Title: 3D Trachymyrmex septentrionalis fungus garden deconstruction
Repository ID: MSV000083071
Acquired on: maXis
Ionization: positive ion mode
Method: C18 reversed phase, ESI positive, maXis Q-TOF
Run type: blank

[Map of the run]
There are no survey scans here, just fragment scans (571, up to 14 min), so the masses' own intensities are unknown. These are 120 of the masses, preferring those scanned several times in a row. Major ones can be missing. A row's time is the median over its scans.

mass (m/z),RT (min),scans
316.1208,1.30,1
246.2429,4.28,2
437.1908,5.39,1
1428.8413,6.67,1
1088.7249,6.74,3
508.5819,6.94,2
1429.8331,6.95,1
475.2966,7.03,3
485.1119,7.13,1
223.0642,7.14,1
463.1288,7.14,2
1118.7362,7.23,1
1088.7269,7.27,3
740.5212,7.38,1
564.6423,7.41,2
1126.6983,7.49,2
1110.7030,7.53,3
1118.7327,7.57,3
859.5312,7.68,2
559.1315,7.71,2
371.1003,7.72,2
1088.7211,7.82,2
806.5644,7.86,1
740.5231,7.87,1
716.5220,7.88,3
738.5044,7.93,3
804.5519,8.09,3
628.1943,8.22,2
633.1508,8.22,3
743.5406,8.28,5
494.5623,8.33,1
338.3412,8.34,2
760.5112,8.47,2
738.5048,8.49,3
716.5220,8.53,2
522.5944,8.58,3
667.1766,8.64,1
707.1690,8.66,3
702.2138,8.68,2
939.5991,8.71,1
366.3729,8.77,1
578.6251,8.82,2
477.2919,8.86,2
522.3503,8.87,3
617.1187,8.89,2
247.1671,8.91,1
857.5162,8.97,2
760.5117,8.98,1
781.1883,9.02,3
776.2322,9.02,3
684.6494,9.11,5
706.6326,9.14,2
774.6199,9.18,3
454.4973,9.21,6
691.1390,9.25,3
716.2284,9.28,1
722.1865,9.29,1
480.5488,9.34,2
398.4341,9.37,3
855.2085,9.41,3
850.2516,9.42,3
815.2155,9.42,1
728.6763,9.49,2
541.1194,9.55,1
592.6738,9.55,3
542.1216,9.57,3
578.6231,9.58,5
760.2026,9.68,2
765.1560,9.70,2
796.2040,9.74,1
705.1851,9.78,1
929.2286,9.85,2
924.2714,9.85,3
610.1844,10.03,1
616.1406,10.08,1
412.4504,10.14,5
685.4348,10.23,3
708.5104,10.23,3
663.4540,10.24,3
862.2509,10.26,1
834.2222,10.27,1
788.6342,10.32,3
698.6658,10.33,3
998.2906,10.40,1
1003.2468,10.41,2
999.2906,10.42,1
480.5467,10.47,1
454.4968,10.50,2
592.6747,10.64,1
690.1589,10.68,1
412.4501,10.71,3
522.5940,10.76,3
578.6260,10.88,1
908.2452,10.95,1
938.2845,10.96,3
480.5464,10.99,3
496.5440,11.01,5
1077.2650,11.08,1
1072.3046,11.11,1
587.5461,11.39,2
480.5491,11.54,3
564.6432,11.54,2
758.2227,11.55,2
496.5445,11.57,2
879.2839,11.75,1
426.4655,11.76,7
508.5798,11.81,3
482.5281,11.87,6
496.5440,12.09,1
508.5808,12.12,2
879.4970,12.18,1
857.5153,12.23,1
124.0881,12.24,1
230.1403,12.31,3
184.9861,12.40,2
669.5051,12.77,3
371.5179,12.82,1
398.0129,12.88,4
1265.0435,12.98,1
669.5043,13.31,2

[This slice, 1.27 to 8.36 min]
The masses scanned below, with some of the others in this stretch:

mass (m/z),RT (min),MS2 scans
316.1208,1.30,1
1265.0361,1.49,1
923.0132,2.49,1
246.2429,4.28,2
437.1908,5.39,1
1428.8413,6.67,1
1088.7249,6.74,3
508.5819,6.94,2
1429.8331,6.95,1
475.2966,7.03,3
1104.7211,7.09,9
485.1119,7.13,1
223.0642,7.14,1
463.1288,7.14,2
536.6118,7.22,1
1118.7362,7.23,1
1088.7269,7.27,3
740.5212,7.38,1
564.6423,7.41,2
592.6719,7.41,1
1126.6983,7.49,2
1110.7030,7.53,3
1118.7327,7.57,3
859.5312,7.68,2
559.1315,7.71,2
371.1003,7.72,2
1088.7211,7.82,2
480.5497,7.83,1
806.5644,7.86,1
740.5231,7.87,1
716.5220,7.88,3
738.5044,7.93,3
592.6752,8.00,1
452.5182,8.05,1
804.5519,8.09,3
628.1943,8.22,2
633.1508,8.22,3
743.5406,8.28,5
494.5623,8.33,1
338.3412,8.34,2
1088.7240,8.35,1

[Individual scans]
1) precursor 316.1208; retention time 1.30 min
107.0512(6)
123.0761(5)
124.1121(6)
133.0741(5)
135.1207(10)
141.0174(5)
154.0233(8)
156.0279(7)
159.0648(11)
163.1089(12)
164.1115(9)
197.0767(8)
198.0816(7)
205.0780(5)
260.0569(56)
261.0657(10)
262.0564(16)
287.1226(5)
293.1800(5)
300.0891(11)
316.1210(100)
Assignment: Assigned ions: 300.0891 C16H15ClN3O+, 124.1121 C8H14N+. Composition C17H19ClN3O+; not identified further.

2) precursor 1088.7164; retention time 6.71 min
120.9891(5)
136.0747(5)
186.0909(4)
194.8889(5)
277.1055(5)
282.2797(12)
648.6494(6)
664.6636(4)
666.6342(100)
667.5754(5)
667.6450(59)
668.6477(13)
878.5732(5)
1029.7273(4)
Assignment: Fragments: 282.2797 C18H36NO+, 277.1055 C8H22O8P+. Tentative composition C54H107NO18P+. Class: Sphingolipids.
Structure candidates for C54H106NO18P [M+H]+, most likely first:
- MIPC t18:0/24:0, CCCCCCCCCCCCCCCCCCCCCCC(O)C(=O)NC(COP(=O)(O)OC1C(O)C(O)C(O)C(O)C1OC1OC(CO)C(O)C(O)C1O)C(O)C(O)CCCCCCCCCCCCCC 15%
- not listed 85%

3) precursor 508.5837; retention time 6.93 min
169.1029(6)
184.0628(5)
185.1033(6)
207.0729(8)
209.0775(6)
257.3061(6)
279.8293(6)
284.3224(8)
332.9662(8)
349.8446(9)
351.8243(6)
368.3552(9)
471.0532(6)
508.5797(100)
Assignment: Tentative composition C35H74N+. This scan alone may not settle the call.

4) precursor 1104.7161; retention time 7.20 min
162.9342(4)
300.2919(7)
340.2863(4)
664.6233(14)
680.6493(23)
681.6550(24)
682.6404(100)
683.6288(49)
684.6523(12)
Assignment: [M+H]+ of C54H106NO19P; a weak lead is MIPC-D (C24), CCCCCCCCCCCCCCCCCCCCCC(O)C(O)C(=O)NC(COP(=O)(O)OC1C(O)C(O)C(O)C(O)C1OC1OC(CO)C(O)C(O)C1O)C(O)C(O)CCCCCCCCCCCCCC or something close to it. This scan alone may not settle the call.
Structure candidates for C54H106NO19P [M+H]+, most likely first:
- MIPC-D (C24), CCCCCCCCCCCCCCCCCCCCCC(O)C(O)C(=O)NC(COP(=O)(O)OC1C(O)C(O)C(O)C(O)C1OC1OC(CO)C(O)C(O)C1O)C(O)C(O)CCCCCCCCCCCCCC 17%
- not listed 83%

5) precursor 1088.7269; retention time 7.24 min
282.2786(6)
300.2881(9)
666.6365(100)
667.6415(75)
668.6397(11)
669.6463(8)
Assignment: Tentative composition C54H107NO18P+. Class: Sphingolipids.
Structure candidates for C54H106NO18P [M+H]+, most likely first:
- MIPC t18:0/24:0, CCCCCCCCCCCCCCCCCCCCCCC(O)C(=O)NC(COP(=O)(O)OC1C(O)C(O)C(O)C(O)C1OC1OC(CO)C(O)C(O)C1O)C(O)C(O)CCCCCCCCCCCCCC 15%
- not listed 85%

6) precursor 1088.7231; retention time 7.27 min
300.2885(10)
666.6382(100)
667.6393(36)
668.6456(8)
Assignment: Tentative composition C54H107NO18P+.
Structure candidates for C54H106NO18P [M+H]+, most likely first:
- MIPC t18:0/24:0, CCCCCCCCCCCCCCCCCCCCCCC(O)C(=O)NC(COP(=O)(O)OC1C(O)C(O)C(O)C(O)C1OC1OC(CO)C(O)C(O)C1O)C(O)C(O)CCCCCCCCCCCCCC 16%
- not listed 84%

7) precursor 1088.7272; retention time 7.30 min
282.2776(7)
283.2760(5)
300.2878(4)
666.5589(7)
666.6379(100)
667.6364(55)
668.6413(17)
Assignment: Tentative composition C54H107NO18P+.
Structure candidates for C54H106NO18P [M+H]+, most likely first:
- MIPC t18:0/24:0, CCCCCCCCCCCCCCCCCCCCCCC(O)C(=O)NC(COP(=O)(O)OC1C(O)C(O)C(O)C(O)C1OC1OC(CO)C(O)C(O)C1O)C(O)C(O)CCCCCCCCCCCCCC 16%
- not listed 84%

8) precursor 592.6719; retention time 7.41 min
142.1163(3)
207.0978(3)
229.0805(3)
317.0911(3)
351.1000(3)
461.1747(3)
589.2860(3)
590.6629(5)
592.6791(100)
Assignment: Tentative composition C41H86N+. This scan alone may not settle the call.

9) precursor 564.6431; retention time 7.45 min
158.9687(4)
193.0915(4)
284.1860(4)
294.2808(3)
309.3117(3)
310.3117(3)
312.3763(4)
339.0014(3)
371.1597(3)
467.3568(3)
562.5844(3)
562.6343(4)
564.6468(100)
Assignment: Tentative composition C39H82N+.

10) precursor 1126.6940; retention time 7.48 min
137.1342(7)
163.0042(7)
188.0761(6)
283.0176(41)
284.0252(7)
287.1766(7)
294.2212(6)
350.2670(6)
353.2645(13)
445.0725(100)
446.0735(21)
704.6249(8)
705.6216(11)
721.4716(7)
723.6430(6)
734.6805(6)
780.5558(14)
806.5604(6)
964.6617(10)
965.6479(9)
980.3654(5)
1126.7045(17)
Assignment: Assigned product ions: 780.5558 C42H80NNaO8P+, 350.2670 C19H37NNaO3+. Tentative composition C54H106NNaO19P+.

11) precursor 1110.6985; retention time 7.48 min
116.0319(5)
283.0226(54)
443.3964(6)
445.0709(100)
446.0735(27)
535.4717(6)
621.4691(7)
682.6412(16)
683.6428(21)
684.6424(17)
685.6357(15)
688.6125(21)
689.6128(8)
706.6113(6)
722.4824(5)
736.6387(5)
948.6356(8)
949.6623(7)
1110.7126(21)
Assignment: Tentative composition C54H106NNaO18P+. This scan alone may not settle the call.

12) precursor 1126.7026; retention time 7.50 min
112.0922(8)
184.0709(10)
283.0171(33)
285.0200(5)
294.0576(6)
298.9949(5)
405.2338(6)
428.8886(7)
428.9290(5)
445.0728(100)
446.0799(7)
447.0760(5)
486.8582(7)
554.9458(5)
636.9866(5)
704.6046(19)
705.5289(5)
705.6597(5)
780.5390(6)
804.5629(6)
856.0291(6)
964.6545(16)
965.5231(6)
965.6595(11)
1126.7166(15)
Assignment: Losses from the precursor: C6H10O5 to 964.6545. Tentative composition C54H106NNaO19P+. This scan alone may not settle the call.

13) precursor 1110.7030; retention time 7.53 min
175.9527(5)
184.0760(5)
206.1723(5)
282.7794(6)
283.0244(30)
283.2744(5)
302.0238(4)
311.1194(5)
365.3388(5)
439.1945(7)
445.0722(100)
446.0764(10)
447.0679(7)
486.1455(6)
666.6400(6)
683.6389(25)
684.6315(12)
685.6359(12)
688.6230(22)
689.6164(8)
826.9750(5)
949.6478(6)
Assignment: Tentative composition C54H106NNaO18P+. This scan alone may not settle the call.

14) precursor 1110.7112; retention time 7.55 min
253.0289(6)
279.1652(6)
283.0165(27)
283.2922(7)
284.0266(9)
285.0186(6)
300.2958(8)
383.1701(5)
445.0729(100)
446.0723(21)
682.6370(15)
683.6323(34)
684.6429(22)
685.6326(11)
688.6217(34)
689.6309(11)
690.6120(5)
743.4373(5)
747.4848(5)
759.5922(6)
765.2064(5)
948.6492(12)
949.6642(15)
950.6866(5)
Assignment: Tentative composition C54H106NNaO18P+. This scan alone may not settle the call.

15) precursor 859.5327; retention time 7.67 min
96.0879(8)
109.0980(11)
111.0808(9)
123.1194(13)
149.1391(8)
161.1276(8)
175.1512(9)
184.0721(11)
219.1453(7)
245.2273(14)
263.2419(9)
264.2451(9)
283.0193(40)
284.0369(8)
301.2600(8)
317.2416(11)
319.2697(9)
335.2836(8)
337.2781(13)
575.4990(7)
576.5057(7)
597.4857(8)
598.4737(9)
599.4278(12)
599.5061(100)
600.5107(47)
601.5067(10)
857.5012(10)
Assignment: Assigned ions: 601.5067 C35H69O7+, 599.5061 C39H67O4+, 599.4278 C30H64O9P+, 245.2273 C18H29+. Ion C45H80O13P+, likely [M+H]+ of C45H79O13P; structure open. Class: Glycerophospholipids.

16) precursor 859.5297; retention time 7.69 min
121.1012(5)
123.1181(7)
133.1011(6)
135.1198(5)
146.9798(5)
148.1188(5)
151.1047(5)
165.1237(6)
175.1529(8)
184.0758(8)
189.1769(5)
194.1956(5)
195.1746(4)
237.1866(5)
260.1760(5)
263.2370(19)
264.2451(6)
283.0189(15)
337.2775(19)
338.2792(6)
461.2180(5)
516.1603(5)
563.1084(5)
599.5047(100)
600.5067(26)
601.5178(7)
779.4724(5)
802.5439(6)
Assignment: Peaks explained: 601.5178 C39H69O4+, 599.5047 C39H67O4+, 263.2370 C18H31O+. Ion C45H80O13P+, likely [M+H]+ of C45H79O13P; structure open. Class: Glycerophospholipids.

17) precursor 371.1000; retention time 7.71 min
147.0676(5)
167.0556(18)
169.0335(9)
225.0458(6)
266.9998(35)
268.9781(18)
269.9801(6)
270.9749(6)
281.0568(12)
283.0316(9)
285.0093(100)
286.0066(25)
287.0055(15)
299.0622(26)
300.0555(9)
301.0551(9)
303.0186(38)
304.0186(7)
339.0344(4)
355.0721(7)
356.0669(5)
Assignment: Reads as siloxane background ion.

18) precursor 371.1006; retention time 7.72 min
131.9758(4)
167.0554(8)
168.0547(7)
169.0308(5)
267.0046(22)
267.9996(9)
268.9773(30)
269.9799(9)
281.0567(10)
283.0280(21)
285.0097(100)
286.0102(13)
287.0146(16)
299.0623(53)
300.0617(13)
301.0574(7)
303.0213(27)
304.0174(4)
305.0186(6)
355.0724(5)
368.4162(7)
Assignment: Reads as siloxane background ion.

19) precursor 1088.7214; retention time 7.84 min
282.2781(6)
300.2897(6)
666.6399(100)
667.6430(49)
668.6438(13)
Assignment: Assigned ions: 666.6399 C42H84NO4+, 300.2897 C18H38NO2+. Tentative composition C54H107NO18P+. Class: Sphingolipids.
Structure candidates for C54H106NO18P [M+H]+, most likely first:
- MIPC t18:0/24:0, CCCCCCCCCCCCCCCCCCCCCCC(O)C(=O)NC(COP(=O)(O)OC1C(O)C(O)C(O)C(O)C1OC1OC(CO)C(O)C(O)C1O)C(O)C(O)CCCCCCCCCCCCCC 16%
- not listed 84%

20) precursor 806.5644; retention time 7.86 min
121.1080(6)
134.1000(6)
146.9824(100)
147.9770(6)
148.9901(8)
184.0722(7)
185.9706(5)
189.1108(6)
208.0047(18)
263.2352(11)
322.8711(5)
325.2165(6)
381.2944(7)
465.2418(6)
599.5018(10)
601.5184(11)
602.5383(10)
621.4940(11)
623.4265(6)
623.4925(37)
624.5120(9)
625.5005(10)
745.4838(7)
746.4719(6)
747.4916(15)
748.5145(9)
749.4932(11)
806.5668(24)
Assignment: Losses from the precursor: C3H9N to 747.4916. Tentative composition C46H81NO8P+.

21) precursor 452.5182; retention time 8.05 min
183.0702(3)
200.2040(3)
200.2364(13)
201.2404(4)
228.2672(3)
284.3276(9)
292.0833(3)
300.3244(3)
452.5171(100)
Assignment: Tentative composition C31H66N+. This scan alone may not settle the call.

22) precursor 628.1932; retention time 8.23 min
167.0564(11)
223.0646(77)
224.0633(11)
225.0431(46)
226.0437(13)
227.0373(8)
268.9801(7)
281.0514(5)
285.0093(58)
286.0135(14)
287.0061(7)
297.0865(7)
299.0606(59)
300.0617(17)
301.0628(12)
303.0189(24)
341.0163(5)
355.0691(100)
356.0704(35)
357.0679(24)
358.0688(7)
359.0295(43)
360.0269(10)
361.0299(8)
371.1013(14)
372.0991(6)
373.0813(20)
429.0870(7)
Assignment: Reads as siloxane background ion.

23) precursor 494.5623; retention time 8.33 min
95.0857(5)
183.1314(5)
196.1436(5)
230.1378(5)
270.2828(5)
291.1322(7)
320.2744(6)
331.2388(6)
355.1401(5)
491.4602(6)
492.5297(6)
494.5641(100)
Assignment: Tentative composition C34H72N+. This scan alone may not settle the call.

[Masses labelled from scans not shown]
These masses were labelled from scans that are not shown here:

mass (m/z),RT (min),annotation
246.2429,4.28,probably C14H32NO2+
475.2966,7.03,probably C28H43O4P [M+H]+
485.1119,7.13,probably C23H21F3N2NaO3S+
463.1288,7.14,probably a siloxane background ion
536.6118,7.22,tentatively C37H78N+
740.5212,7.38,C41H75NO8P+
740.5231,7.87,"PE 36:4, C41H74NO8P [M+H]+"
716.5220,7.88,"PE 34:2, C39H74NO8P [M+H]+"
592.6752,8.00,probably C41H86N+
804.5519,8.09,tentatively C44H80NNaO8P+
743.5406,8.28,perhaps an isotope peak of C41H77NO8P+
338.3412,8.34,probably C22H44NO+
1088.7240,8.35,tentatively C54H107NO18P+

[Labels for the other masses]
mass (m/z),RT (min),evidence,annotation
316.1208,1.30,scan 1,probably C17H19ClN3O+
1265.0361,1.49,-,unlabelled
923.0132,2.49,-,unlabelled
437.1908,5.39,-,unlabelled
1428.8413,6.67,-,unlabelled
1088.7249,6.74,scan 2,tentatively C54H107NO18P+
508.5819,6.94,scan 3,tentatively C35H74N+
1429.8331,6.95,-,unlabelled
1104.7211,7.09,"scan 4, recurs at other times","tentatively MIPC-D (C24) or an isomer, C54H106NO19P [M+H]+ (perhaps background, or a peak's tail)"
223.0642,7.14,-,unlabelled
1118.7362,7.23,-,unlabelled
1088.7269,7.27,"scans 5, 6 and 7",tentatively C54H107NO18P+
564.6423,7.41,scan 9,tentatively C39H82N+
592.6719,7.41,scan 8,tentatively C41H86N+
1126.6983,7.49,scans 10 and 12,tentatively C54H106NNaO19P+
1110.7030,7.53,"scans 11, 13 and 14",tentatively C54H106NNaO18P+
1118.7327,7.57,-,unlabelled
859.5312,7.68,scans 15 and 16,probably C45H79O13P [M+H]+
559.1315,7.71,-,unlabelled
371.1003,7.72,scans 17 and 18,probably a siloxane background ion
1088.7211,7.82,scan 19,tentatively C54H107NO18P+
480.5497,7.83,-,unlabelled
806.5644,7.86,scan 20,tentatively C46H81NO8P+
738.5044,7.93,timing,probably [M+Na]+ of the molecule that gives 716.5220 (PE 34:2)
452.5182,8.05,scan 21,tentatively C31H66N+
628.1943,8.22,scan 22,probably a siloxane background ion
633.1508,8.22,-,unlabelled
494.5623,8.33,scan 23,tentatively C34H72N+

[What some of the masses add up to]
- At 7.88 min, 2 masses probably come from one molecule, PE 34:2 (C39H74NO8P): 716.5220 [M+H]+ and 738.5044 [M+Na]+.